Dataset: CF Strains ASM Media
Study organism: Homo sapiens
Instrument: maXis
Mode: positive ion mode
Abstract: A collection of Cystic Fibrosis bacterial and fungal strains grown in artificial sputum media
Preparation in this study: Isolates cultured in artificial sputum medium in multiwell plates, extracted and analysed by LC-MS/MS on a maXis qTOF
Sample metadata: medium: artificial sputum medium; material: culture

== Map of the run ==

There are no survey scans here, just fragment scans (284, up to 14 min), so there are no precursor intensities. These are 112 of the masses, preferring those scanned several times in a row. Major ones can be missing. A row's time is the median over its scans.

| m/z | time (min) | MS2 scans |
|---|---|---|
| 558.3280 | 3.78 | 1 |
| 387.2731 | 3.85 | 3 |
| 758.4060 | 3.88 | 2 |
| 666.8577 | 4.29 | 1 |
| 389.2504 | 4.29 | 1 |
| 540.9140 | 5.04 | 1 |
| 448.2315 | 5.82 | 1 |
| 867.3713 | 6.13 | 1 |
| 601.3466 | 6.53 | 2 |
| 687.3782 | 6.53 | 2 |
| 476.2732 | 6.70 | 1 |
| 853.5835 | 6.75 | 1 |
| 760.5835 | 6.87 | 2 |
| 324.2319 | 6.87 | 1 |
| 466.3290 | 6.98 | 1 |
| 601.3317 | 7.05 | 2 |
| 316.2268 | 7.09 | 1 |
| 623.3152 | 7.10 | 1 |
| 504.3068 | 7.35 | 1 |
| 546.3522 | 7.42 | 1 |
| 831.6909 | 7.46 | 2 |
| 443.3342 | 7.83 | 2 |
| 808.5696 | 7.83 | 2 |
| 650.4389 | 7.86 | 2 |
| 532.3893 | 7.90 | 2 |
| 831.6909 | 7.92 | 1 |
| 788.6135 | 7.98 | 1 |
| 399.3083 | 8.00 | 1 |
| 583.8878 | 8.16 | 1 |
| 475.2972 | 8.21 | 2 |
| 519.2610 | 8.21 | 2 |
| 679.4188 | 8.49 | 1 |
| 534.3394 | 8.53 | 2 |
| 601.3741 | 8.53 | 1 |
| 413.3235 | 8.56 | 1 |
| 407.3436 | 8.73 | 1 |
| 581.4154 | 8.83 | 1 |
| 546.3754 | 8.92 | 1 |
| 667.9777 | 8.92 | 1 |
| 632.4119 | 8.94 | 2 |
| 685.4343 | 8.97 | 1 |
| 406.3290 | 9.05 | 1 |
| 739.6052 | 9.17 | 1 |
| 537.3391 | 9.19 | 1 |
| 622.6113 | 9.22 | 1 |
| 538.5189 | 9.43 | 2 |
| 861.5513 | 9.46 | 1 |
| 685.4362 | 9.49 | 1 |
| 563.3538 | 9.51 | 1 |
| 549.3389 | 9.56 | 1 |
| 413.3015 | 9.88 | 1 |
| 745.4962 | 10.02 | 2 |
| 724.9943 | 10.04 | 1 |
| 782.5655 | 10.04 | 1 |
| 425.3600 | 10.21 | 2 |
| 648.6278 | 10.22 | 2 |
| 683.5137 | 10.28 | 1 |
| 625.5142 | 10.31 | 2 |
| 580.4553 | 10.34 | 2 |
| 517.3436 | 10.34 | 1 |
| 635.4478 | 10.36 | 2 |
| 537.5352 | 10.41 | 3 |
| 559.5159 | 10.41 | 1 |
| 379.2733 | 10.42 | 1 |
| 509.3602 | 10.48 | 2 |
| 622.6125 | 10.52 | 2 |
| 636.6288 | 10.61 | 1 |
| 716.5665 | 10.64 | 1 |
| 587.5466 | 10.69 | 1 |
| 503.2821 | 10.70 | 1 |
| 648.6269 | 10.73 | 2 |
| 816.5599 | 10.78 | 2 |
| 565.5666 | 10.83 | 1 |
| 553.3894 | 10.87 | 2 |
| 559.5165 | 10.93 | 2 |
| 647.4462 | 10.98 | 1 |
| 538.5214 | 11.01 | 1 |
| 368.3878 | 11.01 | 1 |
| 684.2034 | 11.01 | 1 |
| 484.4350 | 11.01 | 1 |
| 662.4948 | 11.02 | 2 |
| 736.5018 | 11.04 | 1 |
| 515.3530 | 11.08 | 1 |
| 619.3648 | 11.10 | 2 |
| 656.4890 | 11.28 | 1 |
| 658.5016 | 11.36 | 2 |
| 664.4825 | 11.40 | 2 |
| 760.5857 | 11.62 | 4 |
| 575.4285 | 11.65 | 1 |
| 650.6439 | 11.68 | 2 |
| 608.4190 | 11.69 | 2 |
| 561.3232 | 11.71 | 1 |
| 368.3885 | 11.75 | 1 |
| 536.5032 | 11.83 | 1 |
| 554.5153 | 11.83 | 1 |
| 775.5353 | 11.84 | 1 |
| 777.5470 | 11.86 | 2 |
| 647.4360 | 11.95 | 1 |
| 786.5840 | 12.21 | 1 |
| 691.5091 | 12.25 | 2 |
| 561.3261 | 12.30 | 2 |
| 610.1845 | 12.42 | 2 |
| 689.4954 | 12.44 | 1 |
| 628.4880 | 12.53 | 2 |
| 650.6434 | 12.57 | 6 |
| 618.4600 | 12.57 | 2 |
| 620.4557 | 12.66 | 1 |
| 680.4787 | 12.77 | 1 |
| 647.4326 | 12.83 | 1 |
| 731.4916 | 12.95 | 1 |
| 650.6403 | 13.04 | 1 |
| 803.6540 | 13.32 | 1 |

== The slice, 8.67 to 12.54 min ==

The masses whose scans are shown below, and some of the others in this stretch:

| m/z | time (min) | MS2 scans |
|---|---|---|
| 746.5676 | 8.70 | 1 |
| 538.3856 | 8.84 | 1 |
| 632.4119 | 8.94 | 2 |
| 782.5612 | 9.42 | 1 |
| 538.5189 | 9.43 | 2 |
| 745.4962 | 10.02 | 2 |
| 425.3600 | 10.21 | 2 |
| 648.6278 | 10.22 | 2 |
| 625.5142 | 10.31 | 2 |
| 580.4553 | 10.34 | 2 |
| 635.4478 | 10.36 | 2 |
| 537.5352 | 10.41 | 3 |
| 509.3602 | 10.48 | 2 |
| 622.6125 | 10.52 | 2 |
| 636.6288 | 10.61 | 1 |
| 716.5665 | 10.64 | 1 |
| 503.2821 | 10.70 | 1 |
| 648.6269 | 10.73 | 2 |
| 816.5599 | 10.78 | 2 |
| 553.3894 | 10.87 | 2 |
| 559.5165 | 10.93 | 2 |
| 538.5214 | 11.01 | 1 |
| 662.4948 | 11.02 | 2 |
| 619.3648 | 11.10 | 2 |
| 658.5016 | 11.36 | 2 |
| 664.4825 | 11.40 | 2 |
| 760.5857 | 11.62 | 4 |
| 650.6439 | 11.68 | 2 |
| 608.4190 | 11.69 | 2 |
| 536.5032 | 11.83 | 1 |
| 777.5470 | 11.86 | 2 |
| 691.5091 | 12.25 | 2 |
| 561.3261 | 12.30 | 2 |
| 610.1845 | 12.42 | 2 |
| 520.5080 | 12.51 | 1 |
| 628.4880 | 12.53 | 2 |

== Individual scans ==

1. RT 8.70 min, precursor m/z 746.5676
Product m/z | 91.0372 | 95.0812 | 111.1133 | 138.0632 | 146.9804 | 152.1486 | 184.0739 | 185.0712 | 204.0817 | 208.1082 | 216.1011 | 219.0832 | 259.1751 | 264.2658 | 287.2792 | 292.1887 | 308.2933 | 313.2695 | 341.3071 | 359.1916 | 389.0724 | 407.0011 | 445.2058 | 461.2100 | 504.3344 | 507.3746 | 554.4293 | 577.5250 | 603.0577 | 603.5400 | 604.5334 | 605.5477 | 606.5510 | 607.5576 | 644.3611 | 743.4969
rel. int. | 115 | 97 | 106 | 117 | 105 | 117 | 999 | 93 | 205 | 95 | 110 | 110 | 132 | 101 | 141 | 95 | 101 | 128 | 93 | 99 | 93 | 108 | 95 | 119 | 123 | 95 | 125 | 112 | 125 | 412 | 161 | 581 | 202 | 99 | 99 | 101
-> Ion formula C41H81NO8P+; adduct and structure open. Class: Glycerophospholipids.
Peak formulas, by exact mass:
184.0739 C5H15NO4P+
204.0817 C15H10N+
208.1082 C8H19NO3P+
308.2933 C20H38NO+
341.3071 C21H41O3+
603.5400 C39H71O4+
604.5334 C38H70NO4+
605.5477 C39H73O4+

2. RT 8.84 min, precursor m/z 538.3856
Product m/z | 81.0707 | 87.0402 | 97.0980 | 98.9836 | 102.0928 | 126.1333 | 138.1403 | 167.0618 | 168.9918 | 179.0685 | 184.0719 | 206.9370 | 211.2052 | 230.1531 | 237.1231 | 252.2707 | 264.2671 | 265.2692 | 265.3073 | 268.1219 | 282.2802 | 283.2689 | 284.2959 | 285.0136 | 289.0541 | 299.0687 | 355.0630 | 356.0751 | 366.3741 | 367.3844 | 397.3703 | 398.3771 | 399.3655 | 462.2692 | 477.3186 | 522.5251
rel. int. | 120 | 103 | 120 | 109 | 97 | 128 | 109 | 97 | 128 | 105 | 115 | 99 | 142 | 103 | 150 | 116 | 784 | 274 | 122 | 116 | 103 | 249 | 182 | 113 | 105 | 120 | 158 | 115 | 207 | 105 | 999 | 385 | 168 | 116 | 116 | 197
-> Ion formula probably C27H57NO7P+. Class: Glycerophospholipids.
Peak formulas, by exact mass:
81.0707 C6H9+
98.9836 H4O4P+
184.0719 C5H15NO4P+
211.2052 C14H27O+
230.1531 C15H20NO+
237.1231 C10H22O4P+
252.2707 C17H34N+
264.2671 C18H34N+
282.2802 C18H36NO+
284.2959 C18H38NO+
366.3741 C24H48NO+
397.3703 C25H49O3+

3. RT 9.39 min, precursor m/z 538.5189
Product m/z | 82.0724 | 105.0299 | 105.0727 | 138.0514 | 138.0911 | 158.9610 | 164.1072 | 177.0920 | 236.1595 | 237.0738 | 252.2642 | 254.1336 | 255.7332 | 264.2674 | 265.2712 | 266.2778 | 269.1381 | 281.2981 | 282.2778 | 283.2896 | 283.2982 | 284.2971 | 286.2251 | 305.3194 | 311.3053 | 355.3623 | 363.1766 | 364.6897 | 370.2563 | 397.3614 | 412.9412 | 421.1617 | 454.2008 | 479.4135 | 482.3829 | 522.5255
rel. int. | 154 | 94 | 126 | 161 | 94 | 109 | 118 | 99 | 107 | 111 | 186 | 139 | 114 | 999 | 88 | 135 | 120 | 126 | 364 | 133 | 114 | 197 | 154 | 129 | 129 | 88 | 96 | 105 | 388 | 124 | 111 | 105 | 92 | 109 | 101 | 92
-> The fragments point to ceramide: Cer 18:1;O2/16:0, C34H67NO3, [M+H]+. Double-bond positions are not determined.
Peak formulas, by exact mass:
138.0911 C8H12NO+
164.1072 C10H14NO+
264.2674 C18H34N+
282.2778 C18H36NO+
283.2982 C19H39O+
284.2971 C18H38NO+
305.3194 C22H41+

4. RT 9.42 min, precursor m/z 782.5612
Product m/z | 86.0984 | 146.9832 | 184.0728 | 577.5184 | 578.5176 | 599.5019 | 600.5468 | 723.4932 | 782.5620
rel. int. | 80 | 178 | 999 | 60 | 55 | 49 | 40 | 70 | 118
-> Ion formula C42H82NNaO8P+; adduct and structure open. Class: Glycerophospholipids.
Peak formulas, by exact mass:
146.9832 C4H4O4P+
578.5176 C36H68NO4+
723.4932 C39H73NaO8P+ (loss of C3H9N)
782.5620 C42H82NNaO8P+ (precursor)

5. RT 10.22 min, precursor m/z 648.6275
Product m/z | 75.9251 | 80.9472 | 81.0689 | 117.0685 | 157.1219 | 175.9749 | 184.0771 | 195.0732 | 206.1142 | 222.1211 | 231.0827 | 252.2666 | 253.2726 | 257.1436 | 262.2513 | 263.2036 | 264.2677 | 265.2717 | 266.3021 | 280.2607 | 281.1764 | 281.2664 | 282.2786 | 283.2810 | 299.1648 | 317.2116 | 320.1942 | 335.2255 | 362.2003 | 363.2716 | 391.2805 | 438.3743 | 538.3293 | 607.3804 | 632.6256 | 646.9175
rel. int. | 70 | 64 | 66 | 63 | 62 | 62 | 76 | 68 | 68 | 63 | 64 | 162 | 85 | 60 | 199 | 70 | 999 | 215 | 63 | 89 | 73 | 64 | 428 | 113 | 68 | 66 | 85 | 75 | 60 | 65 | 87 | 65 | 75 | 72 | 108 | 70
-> ceramide; Cer 18:1;O2/24:1; C42H81NO3; [M+H]+.
Peak formulas, by exact mass:
81.0689 C6H9+
157.1219 C9H17O2+
252.2666 C17H34N+
262.2513 C18H32N+
264.2677 C18H34N+
282.2786 C18H36NO+

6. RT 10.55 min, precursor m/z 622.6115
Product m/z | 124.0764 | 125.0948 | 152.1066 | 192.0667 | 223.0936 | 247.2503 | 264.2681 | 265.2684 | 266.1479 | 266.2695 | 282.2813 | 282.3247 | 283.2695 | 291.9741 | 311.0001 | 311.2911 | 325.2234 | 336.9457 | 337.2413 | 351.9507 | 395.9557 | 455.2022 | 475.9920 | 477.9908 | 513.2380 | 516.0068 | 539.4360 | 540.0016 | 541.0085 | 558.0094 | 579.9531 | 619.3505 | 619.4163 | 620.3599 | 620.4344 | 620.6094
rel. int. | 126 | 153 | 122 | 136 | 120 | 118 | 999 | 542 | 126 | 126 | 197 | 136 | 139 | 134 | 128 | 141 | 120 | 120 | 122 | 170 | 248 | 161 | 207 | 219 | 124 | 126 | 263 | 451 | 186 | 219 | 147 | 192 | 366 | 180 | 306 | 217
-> The fragments point to ceramide: Cer 18:1;O2/22:0, C40H79NO3, [M+H]+.
Peak formulas, by exact mass:
124.0764 C7H10NO+
125.0948 C8H13O+
152.1066 C9H14NO+
264.2681 C18H34N+
282.2813 C18H36NO+

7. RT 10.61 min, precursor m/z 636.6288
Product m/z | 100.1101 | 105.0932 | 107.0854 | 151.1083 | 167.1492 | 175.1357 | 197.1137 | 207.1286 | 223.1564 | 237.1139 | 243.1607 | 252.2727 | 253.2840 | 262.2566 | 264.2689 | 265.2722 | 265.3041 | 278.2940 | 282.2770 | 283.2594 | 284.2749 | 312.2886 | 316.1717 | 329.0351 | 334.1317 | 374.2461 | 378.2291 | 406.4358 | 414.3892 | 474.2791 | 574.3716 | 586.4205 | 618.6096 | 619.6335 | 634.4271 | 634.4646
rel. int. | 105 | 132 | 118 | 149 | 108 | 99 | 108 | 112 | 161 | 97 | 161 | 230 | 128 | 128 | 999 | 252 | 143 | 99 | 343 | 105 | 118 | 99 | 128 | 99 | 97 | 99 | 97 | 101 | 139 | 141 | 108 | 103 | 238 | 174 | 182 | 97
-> Level 3: Cer 18:1;O2/23:0 | C41H81NO3 | [M+H]+.
Peak formulas, by exact mass:
107.0854 C8H11+
264.2689 C18H34N+
282.2770 C18H36NO+
312.2886 C19H38NO2+

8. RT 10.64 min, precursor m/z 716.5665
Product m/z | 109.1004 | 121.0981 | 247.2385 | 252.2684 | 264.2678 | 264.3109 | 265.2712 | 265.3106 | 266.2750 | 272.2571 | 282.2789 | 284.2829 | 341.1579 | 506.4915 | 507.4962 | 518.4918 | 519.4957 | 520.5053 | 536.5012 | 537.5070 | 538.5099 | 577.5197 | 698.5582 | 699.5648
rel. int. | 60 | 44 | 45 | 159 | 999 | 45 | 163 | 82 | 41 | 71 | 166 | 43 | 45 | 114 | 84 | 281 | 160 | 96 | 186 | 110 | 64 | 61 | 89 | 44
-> C40H78NO9+; most likely C40H77NO9 as [M+H]+. No structure assigned. Class: Sphingolipids.
Peak formulas, by exact mass:
109.1004 C8H13+
252.2684 C17H34N+
264.2678 C18H34N+
272.2571 C16H34NO2+
282.2789 C18H36NO+
341.1579 C17H25O7+
506.4915 C33H64NO2+
507.4962 C37H63+
518.4918 C34H64NO2+
519.4957 C38H63+
520.5053 C34H66NO2+
536.5012 C34H66NO3+
537.5070 C38H65O+
577.5197 C37H69O4+
698.5582 C40H76NO8+ (loss of H2O)

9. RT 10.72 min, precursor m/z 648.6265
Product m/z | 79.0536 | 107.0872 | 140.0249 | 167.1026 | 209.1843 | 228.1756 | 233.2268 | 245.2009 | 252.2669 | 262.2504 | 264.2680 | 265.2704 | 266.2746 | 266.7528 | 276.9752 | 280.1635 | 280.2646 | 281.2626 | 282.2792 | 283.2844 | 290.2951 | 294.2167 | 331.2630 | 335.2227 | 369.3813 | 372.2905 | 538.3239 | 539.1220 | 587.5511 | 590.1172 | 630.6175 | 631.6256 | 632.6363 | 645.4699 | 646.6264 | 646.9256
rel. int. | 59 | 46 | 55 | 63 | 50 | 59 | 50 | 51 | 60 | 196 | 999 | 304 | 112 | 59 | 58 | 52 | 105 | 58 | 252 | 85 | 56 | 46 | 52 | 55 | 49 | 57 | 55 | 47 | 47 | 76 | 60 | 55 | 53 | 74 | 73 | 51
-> Cer 18:1;O2/24:1, C42H81NO3, [M+H]+; ceramide by its class-specific fragments.
Peak formulas, by exact mass:
79.0536 C6H7+
228.1756 C16H22N+
233.2268 C17H29+
252.2669 C17H34N+
264.2680 C18H34N+
280.2646 C18H34NO+
282.2792 C18H36NO+
331.2630 C22H35O2+
630.6175 C42H80NO2+ (loss of H2O)

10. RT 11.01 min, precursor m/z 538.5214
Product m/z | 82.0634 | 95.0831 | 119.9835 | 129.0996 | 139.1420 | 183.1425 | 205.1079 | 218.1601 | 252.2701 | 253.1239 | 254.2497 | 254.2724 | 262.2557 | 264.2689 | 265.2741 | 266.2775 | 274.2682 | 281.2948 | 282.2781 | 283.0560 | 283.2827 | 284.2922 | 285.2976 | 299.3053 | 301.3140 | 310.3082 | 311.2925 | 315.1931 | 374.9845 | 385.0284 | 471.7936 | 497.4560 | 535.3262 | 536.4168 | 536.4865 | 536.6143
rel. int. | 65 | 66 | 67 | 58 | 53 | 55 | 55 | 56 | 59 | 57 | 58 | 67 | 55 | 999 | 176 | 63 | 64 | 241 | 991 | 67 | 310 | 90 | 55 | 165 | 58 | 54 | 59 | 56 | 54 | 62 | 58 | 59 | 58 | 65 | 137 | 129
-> ceramide; Cer 18:1;O2/16:0; C34H67NO3; [M+H]+.
Peak formulas, by exact mass:
252.2701 C17H34N+
254.2497 C16H32NO+
264.2689 C18H34N+
282.2781 C18H36NO+
310.3082 C20H40NO+
311.2925 C20H39O2+

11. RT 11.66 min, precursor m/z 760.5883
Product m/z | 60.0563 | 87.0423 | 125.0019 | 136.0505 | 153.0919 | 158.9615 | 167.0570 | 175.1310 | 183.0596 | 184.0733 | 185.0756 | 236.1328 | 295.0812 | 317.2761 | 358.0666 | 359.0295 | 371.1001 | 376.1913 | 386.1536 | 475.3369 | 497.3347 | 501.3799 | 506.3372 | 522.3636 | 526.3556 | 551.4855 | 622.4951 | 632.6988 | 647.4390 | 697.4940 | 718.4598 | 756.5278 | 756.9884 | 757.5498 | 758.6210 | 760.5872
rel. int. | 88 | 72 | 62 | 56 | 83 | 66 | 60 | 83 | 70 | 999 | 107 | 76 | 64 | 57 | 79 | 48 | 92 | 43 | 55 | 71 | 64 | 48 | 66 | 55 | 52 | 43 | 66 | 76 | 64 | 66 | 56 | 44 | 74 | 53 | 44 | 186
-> Lipid: PC 34:1 (C42H82NO8P, [M+H]+).
Peak formulas, by exact mass:
153.0919 C9H13O2+
184.0733 C5H15NO4P+
760.5872 C42H83NO8P+ (precursor)

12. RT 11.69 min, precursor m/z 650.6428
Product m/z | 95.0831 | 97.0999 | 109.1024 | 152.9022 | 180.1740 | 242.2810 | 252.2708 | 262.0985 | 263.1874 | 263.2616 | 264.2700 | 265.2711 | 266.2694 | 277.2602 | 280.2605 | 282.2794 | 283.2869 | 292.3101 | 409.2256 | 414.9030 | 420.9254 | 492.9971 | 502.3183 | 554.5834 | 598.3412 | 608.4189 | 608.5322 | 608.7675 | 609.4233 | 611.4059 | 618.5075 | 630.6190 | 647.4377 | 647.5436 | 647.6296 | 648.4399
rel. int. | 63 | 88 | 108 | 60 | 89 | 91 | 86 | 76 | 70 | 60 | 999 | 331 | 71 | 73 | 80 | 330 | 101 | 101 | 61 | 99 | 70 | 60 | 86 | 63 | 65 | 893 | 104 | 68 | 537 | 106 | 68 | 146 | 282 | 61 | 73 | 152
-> ceramide; Cer 18:1;O2/24:0; C42H83NO3; [M+H]+.
Peak formulas, by exact mass:
97.0999 C7H13+
109.1024 C8H13+
180.1740 C12H22N+
252.2708 C17H34N+
264.2700 C18H34N+
282.2794 C18H36NO+
554.5834 C36H76NO2+ (loss of C6H8O)

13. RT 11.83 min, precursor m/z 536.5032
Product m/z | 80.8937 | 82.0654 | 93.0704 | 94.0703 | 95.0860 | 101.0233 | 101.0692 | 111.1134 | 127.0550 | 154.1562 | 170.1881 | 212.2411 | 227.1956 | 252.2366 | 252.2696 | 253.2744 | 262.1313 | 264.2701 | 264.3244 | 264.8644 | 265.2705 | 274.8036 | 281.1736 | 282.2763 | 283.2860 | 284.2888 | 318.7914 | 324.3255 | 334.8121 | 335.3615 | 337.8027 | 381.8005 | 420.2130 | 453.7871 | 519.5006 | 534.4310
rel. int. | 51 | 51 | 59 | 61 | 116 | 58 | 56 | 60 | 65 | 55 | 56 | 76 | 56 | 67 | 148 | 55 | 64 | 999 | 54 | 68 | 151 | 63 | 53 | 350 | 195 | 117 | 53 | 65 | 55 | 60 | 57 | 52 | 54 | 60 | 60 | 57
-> Cer 18:1;O2/16:1, C34H65NO3, [M+H]+; ceramide by its class-specific fragments.
Peak formulas, by exact mass:
82.0654 C5H8N+
93.0704 C7H9+
95.0860 C7H11+
101.0233 C4H5O3+
127.0550 C10H7+
252.2696 C17H34N+
264.2701 C18H34N+
324.3255 C21H42NO+

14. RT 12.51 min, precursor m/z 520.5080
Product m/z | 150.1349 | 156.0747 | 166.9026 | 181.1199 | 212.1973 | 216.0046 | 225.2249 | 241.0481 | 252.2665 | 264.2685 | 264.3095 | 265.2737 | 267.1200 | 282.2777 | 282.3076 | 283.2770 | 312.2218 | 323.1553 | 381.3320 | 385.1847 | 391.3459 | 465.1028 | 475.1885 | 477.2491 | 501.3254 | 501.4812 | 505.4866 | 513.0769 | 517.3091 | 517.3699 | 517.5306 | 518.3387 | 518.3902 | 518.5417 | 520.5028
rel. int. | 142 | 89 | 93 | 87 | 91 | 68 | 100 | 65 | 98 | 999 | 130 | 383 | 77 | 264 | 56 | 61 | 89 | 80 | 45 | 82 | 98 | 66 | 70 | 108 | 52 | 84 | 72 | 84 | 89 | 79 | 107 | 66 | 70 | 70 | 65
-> Fragments are those of a ceramide. Mass fits Cer 18:1;O2/16:0, C34H67NO3, as [M+H-H2O]+.
Peak formulas, by exact mass:
252.2665 C17H34N+
264.2685 C18H34N+
282.2777 C18H36NO+
520.5028 C34H66NO2+ (precursor)

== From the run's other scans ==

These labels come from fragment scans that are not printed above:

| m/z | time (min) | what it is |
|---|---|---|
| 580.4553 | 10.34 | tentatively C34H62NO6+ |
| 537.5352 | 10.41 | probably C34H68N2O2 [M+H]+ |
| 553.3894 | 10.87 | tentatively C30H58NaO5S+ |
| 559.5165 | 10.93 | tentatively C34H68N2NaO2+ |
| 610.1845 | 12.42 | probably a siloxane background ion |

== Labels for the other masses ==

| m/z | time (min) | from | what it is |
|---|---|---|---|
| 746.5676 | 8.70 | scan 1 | C41H81NO8P+ |
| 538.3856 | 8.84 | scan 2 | tentatively C27H57NO7P+ |
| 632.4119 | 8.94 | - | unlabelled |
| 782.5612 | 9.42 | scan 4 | C42H82NNaO8P+ |
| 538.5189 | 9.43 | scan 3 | Cer 18:1;O2/16:0, C34H67NO3 [M+H]+ |
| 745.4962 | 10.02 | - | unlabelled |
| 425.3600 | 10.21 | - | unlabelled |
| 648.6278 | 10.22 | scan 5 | Cer 18:1;O2/24:1, C42H81NO3 [M+H]+ |
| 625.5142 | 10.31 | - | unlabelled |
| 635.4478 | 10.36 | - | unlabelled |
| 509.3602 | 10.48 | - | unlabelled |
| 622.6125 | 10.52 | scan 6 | Cer 18:1;O2/22:0, C40H79NO3 [M+H]+ |
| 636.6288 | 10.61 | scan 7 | Cer 18:1;O2/23:0, C41H81NO3 [M+H]+ |
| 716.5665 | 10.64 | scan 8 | probably C40H77NO9 [M+H]+ |
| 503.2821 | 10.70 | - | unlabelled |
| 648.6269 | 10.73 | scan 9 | Cer 18:1;O2/24:1, C42H81NO3 [M+H]+ |
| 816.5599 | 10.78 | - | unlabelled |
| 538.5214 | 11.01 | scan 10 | Cer 18:1;O2/16:0, C34H67NO3 [M+H]+ |
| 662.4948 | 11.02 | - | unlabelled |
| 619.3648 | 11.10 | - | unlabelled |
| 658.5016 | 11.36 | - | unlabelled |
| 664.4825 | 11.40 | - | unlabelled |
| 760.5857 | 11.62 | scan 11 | PC 34:1, C42H82NO8P [M+H]+ |
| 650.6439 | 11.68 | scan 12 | Cer 18:1;O2/24:0, C42H83NO3 [M+H]+ |
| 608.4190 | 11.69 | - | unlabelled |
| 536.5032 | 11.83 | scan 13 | Cer 18:1;O2/16:1, C34H65NO3 [M+H]+ |
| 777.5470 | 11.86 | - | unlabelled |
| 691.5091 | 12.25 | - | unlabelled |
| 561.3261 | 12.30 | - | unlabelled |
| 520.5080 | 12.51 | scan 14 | Cer 18:1;O2/16:0, C34H67NO3 [M+H-H2O]+ |
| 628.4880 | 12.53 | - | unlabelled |